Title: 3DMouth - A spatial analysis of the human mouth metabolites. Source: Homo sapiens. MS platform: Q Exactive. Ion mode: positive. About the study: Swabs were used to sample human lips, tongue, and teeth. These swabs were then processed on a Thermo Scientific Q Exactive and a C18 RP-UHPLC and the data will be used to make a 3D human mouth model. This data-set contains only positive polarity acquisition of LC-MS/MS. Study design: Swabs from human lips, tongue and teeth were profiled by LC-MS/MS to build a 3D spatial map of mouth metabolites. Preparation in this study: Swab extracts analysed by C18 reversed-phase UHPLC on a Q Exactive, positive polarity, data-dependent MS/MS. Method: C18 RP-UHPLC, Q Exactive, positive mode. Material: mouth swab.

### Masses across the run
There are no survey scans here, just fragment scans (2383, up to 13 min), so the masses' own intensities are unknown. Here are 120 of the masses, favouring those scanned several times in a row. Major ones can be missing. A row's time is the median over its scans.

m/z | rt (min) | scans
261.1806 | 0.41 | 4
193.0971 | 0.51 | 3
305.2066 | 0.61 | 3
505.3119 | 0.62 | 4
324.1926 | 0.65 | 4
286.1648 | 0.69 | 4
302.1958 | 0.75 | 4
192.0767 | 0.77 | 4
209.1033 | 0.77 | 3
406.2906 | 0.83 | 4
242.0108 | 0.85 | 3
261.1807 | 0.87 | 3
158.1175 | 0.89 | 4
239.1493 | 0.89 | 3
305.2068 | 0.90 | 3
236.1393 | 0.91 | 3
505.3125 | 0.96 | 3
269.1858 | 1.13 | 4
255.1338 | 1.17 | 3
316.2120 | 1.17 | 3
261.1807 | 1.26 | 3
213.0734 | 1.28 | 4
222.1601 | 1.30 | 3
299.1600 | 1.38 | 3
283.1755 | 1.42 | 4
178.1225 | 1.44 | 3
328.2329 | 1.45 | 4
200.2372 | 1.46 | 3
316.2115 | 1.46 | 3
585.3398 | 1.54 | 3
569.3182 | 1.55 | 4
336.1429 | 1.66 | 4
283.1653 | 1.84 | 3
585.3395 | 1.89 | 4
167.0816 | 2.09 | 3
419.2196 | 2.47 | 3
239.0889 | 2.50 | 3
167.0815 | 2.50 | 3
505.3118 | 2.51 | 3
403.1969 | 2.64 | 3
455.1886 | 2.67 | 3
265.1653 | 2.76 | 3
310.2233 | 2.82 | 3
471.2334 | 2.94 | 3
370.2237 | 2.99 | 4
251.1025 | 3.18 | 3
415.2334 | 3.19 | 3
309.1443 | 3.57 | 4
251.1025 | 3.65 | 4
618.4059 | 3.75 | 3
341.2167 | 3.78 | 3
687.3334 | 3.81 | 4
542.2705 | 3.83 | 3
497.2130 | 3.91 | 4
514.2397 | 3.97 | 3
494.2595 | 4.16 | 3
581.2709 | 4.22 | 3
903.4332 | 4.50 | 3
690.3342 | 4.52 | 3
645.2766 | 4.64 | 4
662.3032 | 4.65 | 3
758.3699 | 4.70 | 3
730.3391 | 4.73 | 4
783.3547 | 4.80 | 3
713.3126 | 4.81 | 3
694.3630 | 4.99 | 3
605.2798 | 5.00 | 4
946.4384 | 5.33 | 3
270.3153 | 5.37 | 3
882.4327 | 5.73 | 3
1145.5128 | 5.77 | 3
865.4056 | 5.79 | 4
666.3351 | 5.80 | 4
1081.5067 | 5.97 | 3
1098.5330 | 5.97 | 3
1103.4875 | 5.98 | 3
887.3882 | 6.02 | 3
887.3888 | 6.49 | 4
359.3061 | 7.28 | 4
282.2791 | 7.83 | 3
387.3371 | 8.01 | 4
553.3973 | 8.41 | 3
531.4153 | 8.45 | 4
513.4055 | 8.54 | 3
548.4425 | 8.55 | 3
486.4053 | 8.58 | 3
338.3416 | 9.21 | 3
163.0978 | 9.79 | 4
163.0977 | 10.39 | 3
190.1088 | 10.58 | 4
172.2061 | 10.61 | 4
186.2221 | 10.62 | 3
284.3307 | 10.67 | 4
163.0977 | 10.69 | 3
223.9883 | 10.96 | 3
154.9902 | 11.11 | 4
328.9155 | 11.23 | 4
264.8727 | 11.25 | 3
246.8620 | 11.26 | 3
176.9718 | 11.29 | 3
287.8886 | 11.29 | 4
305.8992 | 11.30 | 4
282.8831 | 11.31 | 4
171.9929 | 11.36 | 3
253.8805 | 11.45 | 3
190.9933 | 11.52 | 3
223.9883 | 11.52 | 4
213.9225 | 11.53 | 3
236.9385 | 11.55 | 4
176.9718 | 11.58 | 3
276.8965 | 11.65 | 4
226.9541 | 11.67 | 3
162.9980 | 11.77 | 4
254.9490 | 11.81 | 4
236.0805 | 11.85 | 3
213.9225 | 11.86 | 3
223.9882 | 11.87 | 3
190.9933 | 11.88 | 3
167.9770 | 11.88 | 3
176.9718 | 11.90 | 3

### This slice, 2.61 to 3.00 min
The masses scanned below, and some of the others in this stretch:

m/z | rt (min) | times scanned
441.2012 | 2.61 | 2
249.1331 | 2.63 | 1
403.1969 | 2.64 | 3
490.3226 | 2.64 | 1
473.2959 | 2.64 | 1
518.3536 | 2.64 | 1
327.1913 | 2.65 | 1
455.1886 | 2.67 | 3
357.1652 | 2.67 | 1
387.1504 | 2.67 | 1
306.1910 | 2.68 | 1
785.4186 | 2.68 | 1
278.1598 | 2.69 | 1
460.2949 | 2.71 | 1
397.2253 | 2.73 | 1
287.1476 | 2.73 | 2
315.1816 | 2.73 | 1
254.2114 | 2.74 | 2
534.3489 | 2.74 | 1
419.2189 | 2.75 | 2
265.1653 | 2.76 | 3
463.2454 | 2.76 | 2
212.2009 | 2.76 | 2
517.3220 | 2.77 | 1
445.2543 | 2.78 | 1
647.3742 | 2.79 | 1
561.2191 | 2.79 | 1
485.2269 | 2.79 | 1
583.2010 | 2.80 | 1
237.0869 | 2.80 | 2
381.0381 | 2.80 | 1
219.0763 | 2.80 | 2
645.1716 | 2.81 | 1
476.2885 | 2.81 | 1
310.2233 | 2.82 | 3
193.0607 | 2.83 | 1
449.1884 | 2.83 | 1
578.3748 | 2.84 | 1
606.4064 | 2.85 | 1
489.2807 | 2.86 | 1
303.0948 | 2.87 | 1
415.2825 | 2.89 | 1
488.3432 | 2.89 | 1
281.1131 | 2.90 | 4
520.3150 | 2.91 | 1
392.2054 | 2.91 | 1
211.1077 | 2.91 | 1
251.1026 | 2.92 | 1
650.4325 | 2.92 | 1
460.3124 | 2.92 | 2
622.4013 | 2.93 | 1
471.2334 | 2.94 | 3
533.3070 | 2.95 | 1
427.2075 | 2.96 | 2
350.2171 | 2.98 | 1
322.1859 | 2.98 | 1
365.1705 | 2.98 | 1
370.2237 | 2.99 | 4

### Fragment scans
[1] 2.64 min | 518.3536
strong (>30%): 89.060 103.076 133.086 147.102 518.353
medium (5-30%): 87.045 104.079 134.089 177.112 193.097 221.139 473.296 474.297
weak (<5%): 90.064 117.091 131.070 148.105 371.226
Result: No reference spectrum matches. Ranked ion formulas (unconfirmed): C30H48NO6+, score 0.13. Losses from the precursor: C2H7N to 473.296. Fragments with one fitting formula: 89.060 C4H9O2+, 87.045 C4H7O2+. Often a marker: 89.060 (polyethylene glycol unit); isomers are possible.

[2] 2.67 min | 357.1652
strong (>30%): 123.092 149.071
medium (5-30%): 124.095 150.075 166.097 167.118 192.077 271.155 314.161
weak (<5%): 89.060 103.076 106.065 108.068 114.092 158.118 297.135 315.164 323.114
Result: Ion formula probably C17H21N6O3+.
Annotated peaks: 103.076 C5H11O2+; 114.092 C6H12NO+; 123.092 C7H11N2+; 149.071 C8H9N2O+; 166.097 C8H12N3O+; 167.118 C9H15N2O+; 192.077 C9H10N3O2+; 314.161 C16H20N5O2+

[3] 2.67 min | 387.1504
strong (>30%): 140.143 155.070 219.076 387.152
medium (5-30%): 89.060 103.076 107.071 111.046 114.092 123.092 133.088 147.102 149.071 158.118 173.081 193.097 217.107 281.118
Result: Ion formula probably C18H24N2NaO6+. Another ion of the same compound would help confirm this.
Annotated peaks: 89.060 C4H9O2+; 103.076 C5H11O2+; 107.071 C4H11O3+; 111.046 C6H7O2+; 114.092 C6H12NO+; 123.092 C7H11N2+; 133.088 C6H13O3+; 140.143 C9H18N+; 147.102 C7H15O3+; 149.071 C8H9N2O+; 158.118 C8H16NO2+; 281.118 C16H18NaO3+; 387.152 C18H24N2NaO6+ (precursor)

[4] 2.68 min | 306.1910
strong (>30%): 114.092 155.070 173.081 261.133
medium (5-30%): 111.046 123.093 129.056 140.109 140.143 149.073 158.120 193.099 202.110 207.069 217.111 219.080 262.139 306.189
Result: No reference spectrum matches. Ranked ion formulas (unconfirmed): C14H28NO6+, score 0.60. Under C14H28NO6+: fragment formulas: 261.133 C12H21O6+, 202.110 C9H16NO4+, 158.120 C8H16NO2+, 129.056 C6H9O3+, 111.046 C6H7O2+. Losses from the precursor: C2H7N to 261.133.

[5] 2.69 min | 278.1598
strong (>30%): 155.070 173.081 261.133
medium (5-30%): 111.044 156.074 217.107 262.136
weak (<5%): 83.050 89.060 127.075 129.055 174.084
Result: Tentatively 1,4,7,10-tetraoxacyclohexadecane-11,16-dione, O=C1CCCCC(=O)OCCOCCOCCO1 (C12H20O6, [M+NH4]+).
Annotated peaks: 89.060 C4H9O2+; 111.044 C6H7O2+; 217.107 C10H17O5+; 261.133 C12H21O6+
Ranked candidates for C12H20O6 [M+NH4]+: 1,4,7,10-tetraoxacyclohexadecane-11,16-dione, O=C1CCCCC(=O)OCCOCCOCCO1: 0.61; something else: 0.39

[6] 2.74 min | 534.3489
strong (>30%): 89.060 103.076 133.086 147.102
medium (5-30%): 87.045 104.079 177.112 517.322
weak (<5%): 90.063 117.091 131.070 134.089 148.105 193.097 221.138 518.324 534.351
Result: [M+NH4]+ of C23H48O12, probably COCCOCCOCCOCCOCCOCCOCCOCCOCCOCCOCCO.
Annotated peaks: 87.045 C4H7O2+; 89.060 C4H9O2+; 103.076 C5H11O2+ from *CCOCCOC; 117.091 C6H13O2+; 133.086 C6H13O3+; 147.102 C7H15O3+ from *CCOCCOCCOC; 177.112 C8H17O4+; 517.322 C23H49O12+; 534.351 C23H52NO12+ (precursor)
Ranked candidates for C23H48O12 [M+NH4]+: COCCOCCOCCOCCOCCOCCOCCOCCOCCOCCOCCO: 0.77; something else: 0.23

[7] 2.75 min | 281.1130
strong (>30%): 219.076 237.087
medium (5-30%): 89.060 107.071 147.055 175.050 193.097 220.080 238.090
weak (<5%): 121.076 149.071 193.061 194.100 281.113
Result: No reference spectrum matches. Ranked ion formulas (unconfirmed): C13H17N2O5+, score 0.56. If right, neutral C13H16N2O5, [M+H]+. Under C13H17N2O5+: fragments: 237.087 C11H13N2O4+, 219.076 C11H11N2O3+, 193.097 C10H13N2O2+, 193.061 C9H9N2O3+, 175.050 C9H7N2O2+, 149.071 C8H9N2O+, 147.055 C8H7N2O+, 107.071 C4H11O3+, 89.060 C4H9O2+.

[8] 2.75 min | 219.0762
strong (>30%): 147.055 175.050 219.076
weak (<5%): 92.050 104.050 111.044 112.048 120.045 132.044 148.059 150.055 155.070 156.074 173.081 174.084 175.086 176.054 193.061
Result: C11H11N2O3+; most likely C11H10N2O3 as [M+H]+. No structure assigned.
Annotated peaks: 111.044 C6H7O2+; 120.045 C7H6NO+; 132.044 C8H6NO+; 147.055 C8H7N2O+; 150.055 C8H8NO2+; 175.050 C9H7N2O2+; 193.061 C9H9N2O3+; 219.076 C11H11N2O3+ (precursor)

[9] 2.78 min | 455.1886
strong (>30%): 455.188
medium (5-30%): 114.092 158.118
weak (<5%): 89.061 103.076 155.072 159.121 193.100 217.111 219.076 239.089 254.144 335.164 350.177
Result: Ion formula probably C20H32NaO10+. A better scan would help confirm this.

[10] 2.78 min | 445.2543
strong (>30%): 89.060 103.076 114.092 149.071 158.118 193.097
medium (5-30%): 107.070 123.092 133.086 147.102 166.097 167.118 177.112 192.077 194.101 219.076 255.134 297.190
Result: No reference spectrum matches. Ranked ion formulas (unconfirmed): C21H37N2O8+, score 0.10. Fragments with one fitting formula: 89.060 C4H9O2+. Often a marker: 89.060 (polyethylene glycol unit); isomers are possible.

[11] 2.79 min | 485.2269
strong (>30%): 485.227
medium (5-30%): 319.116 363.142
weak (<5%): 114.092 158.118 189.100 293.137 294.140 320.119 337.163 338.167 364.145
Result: C25H30N6NaO3+; most likely C25H30N6O3 as [M+Na]+. No structure assigned.
Annotated peaks: 114.092 C6H12NO+; 158.118 C8H16NO2+; 485.227 C25H30N6NaO3+ (precursor)

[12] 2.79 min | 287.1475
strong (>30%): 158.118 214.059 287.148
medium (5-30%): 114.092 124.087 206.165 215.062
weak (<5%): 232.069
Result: Ion formula probably C13H20N4NaO2+. Another ion of the same compound would help confirm this.
Annotated peaks: 114.092 C6H12NO+; 124.087 C6H10N3+; 158.118 C8H16NO2+; 206.165 C12H20N3+; 214.059 C9H9N3NaO2+; 287.148 C13H20N4NaO2+ (precursor)

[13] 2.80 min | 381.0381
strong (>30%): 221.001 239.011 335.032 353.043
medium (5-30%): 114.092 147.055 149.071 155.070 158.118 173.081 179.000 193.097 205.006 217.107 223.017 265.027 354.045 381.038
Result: Reads as metal adduct ion.

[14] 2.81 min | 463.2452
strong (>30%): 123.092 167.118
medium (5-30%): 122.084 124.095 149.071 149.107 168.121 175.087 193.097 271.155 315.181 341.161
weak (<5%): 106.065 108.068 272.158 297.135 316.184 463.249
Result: Elutes with scan 11, and together they fit one molecule, C25H30N6O3, as [M+Na]+ there and [M+H]+ here. The ion is then C25H31N6O3+.
Annotated peaks: 106.065 C7H8N+; 123.092 C7H11N2+; 149.071 C8H9N2O+; 149.107 C9H13N2+; 167.118 C9H15N2O+; 175.087 C10H11N2O+; 193.097 C10H13N2O2+; 315.181 C17H23N4O2+; 341.161 C18H21N4O3+; 463.249 C25H31N6O3+ (precursor)

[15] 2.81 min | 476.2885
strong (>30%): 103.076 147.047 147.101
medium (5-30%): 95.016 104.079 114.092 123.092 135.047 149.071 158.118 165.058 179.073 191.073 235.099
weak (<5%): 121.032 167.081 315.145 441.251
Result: Ion formula probably C20H46NO9S+.
Annotated peaks: 95.016 C2H7O2S+; 103.076 C5H11O2+; 121.032 C4H9O2S+; 135.047 C5H11O2S+; 147.047 C6H11O2S+; 147.101 C7H15O3+; 158.118 C8H16NO2+; 165.058 C6H13O3S+; 179.073 C7H15O3S+; 191.073 C8H15O3S+; 315.145 C12H27O7S+

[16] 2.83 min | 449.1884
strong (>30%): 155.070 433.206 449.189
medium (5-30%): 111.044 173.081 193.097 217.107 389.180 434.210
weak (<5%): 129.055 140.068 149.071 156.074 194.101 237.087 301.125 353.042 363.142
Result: C20H30N2NaO8+; most likely C20H30N2O8 as [M+Na]+. No structure assigned. Another ion of the same compound would help confirm this.
Annotated peaks: 111.044 C6H7O2+; 129.055 C6H9O3+; 140.068 C5H11NNaO2+; 301.125 C12H22NaO7+; 449.189 C20H30N2NaO8+ (precursor)

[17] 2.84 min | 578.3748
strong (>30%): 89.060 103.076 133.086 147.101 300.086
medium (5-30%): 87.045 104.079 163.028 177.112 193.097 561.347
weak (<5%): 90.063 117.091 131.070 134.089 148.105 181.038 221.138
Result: Tentatively COCCOCCOCCOCCOCCOCCOCCOCCOCCOCCOCCOCCO (C25H52O13, [M+NH4]+).
Annotated peaks: 87.045 C4H7O2+; 89.060 C4H9O2+; 103.076 C5H11O2+; 117.091 C6H13O2+; 133.086 C6H13O3+; 147.101 C7H15O3+; 177.112 C8H17O4+; 561.347 C25H53O13+
Ranked candidates for C25H52O13 [M+NH4]+: COCCOCCOCCOCCOCCOCCOCCOCCOCCOCCOCCOCCO: 0.70; something else: 0.30

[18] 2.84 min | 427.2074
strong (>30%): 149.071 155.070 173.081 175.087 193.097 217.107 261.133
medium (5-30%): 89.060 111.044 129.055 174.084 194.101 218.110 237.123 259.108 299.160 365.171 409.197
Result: C20H31N2O8+; most likely C20H30N2O8 as [M+H]+. No structure assigned.
Annotated peaks: 89.060 C4H9O2+; 111.044 C6H7O2+; 129.055 C6H9O3+; 149.071 C8H9N2O+; 175.087 C10H11N2O+; 193.097 C10H13N2O2+; 217.107 C10H17O5+; 237.123 C12H17N2O3+; 261.133 C12H21O6+; 299.160 C14H23N2O5+; 365.171 C18H25N2O6+; 409.197 C20H29N2O7+

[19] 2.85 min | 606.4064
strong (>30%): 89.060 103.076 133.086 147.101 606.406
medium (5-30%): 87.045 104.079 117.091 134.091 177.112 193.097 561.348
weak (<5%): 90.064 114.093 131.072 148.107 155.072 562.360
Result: C27H60NO13+; most likely C27H56O13 as [M+NH4]+. No structure assigned. Likely class: Organooxygen compounds.
Annotated peaks: 87.045 C4H7O2+; 89.060 C4H9O2+; 103.076 C5H11O2+; 117.091 C6H13O2+; 133.086 C6H13O3+; 147.101 C7H15O3+; 177.112 C8H17O4+; 561.348 C25H53O13+; 606.406 C27H60NO13+ (precursor)
Ranked candidates for C27H56O13 [M+NH4]+: CCOCCOCCOCCOCCOCCOCCOCCOCCOCCOCCOCCOCCOC: 0.40; CCCOCCOCCOCCOCCOCCOCCOCCOCCOCCOCCOCCOCCO: 0.06; something else: 0.54

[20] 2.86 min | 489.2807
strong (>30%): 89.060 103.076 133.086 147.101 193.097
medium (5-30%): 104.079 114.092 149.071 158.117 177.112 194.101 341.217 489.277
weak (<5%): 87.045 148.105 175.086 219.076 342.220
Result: C23H41N2O9+; most likely C23H40N2O9 as [M+H]+. No structure assigned.
Annotated peaks: 89.060 C4H9O2+; 103.076 C5H11O2+; 114.092 C6H12NO+; 133.086 C6H13O3+; 147.101 C7H15O3+; 149.071 C8H9N2O+; 158.117 C8H16NO2+; 175.086 C10H11N2O+; 177.112 C8H17O4+; 193.097 C10H13N2O2+; 341.217 C15H33O8+; 489.277 C23H41N2O9+ (precursor)

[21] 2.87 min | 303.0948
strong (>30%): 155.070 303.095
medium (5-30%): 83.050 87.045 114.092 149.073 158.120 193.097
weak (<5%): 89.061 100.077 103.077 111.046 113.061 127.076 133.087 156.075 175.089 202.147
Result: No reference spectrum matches. No confident formula. Fragments with one fitting formula: 89.061 C4H9O2+, 87.045 C4H7O2+.

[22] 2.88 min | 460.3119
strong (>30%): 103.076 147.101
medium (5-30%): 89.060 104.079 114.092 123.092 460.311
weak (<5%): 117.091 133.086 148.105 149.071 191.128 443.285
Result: Tentatively COCCOCCOCCOCCOCCOCCOCCOCCOCCOC (C20H42O10, [M+NH4]+). Likely class: Organooxygen compounds.
Annotated peaks: 89.060 C4H9O2+; 103.076 C5H11O2+; 133.086 C6H13O3+; 147.101 C7H15O3+; 460.311 C20H46NO10+ (precursor)
Ranked candidates for C20H42O10 [M+NH4]+: COCCOCCOCCOCCOCCOCCOCCOCCOCCOC: 0.64; something else: 0.36

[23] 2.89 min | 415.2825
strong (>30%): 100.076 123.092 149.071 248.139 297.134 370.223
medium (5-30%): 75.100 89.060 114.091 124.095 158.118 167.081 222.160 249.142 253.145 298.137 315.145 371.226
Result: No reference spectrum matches. No confident formula. Losses from the precursor: C2H7N to 370.223. Fragments with one fitting formula: 89.060 C4H9O2+.

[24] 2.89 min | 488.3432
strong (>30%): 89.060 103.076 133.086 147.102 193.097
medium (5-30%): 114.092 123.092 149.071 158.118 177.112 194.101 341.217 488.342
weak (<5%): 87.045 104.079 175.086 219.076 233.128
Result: Composition C22H50NO10+; not identified further. A better scan would help confirm this.
Annotated peaks: 87.045 C4H7O2+; 89.060 C4H9O2+; 103.076 C5H11O2+; 133.086 C6H13O3+; 147.102 C7H15O3+; 158.118 C8H16NO2+; 177.112 C8H17O4+; 341.217 C15H33O8+; 488.342 C22H50NO10+ (precursor)

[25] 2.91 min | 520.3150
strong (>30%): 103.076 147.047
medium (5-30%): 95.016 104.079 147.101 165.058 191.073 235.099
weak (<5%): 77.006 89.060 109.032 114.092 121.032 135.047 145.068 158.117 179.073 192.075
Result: Ion formula probably C22H50NO10S+.
Annotated peaks: 95.016 C2H7O2S+; 103.076 C5H11O2+; 121.032 C4H9O2S+; 147.047 C6H11O2S+; 147.101 C7H15O3+; 165.058 C6H13O3S+; 179.073 C7H15O3S+

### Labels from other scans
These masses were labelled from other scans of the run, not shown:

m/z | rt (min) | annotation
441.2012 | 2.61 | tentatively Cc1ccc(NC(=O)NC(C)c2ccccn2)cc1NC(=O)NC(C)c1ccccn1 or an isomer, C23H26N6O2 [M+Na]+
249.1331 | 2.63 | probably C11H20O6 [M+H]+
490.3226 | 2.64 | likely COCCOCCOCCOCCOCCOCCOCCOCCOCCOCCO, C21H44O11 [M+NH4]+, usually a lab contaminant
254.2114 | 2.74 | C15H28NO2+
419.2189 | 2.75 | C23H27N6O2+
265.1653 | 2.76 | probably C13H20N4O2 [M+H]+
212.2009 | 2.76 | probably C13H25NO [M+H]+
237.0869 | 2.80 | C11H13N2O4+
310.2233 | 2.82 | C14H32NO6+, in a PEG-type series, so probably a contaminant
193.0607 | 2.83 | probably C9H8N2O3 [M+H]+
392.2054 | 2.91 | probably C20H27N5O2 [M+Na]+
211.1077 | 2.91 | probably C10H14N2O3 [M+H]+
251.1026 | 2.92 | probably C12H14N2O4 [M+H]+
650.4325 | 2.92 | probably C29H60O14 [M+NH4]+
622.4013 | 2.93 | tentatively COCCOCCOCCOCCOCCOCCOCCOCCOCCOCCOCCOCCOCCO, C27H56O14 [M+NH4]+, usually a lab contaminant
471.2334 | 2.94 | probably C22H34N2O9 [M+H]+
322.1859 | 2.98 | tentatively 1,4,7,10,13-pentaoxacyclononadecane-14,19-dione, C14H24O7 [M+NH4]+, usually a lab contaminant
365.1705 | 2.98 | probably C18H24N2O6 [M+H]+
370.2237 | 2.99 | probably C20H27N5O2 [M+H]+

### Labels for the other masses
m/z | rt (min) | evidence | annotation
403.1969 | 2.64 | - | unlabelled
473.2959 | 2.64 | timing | probably [M+H]+ of the molecule that gives 490.3226 (likely COCCOCCOCCOCCOCCOCCOCCOCCOCCOCCO), usually a lab contaminant
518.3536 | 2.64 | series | probably a PEG-type polymer or detergent, one of a series with steps of C2H4O
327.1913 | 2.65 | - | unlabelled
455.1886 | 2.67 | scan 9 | tentatively C20H32NaO10+
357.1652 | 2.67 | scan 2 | tentatively C17H21N6O3+
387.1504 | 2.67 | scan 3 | tentatively C18H24N2NaO6+
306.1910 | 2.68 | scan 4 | unlabelled
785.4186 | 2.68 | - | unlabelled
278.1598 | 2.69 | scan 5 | tentatively 1,4,7,10-tetraoxacyclohexadecane-11,16-dione, C12H20O6 [M+NH4]+, usually a lab contaminant
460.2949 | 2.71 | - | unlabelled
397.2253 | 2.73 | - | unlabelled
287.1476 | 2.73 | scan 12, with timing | probably [M+Na]+ of the molecule that gives 265.1653 (C13H20N4O2)
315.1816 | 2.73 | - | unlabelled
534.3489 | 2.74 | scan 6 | likely COCCOCCOCCOCCOCCOCCOCCOCCOCCOCCOCCO, C23H48O12 [M+NH4]+, usually a lab contaminant
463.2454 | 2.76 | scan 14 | probably C25H30N6O3 [M+H]+
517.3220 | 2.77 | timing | probably [M+H]+ of the molecule that gives 534.3489 (likely COCCOCCOCCOCCOCCOCCOCCOCCOCCOCCOCCO), usually a lab contaminant
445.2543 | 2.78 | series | probably a PEG-type polymer or detergent, one of a series with steps of C2H4O
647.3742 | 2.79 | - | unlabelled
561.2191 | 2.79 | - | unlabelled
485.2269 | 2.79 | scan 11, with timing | probably [M+Na]+ of the molecule that gives 463.2454 (C25H30N6O3)
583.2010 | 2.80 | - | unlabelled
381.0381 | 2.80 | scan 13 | probably a metal adduct ion
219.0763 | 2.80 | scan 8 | probably C11H10N2O3 [M+H]+
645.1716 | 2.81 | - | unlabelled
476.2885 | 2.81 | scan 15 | tentatively C20H46NO9S+, in a PEG-type series, so probably a contaminant
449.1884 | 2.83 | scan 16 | probably C20H30N2O8 [M+Na]+
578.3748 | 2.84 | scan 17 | tentatively COCCOCCOCCOCCOCCOCCOCCOCCOCCOCCOCCOCCO, C25H52O13 [M+NH4]+, usually a lab contaminant
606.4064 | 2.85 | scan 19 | probably C27H56O13 [M+NH4]+
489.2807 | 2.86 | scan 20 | probably C23H40N2O9 [M+H]+
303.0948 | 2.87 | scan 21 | unlabelled
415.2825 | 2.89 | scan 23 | unlabelled
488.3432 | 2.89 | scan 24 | probably C22H50NO10+, in a PEG-type series, so probably a contaminant
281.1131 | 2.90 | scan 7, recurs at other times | unlabelled (perhaps background, or a peak's tail)
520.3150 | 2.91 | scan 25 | tentatively C22H50NO10S+, in a PEG-type series, so probably a contaminant
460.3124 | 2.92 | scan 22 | tentatively COCCOCCOCCOCCOCCOCCOCCOCCOCCOC, C20H42O10 [M+NH4]+, usually a lab contaminant
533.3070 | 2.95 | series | probably a PEG-type polymer or detergent, one of a series with steps of C2H4O
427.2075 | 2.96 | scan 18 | probably C20H30N2O8 [M+H]+
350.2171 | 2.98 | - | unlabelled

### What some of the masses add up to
- At 2.64 min, 2 masses probably come from one molecule, likely COCCOCCOCCOCCOCCOCCOCCOCCOCCOCCO (C21H44O11), usually a lab contaminant: 490.3226 [M+NH4]+ and 473.2959 [M+H]+.
- At 2.74 min, 2 masses probably come from one molecule, likely COCCOCCOCCOCCOCCOCCOCCOCCOCCOCCOCCO (C23H48O12), usually a lab contaminant: 534.3489 [M+NH4]+ and 517.3220 [M+H]+.
- At 2.76 min, 2 masses probably come from one molecule, C13H20N4O2: 265.1653 [M+H]+ and 287.1476 [M+Na]+.
- At 2.76 min, 2 masses probably come from one molecule, C25H30N6O3: 463.2454 [M+H]+ and 485.2269 [M+Na]+.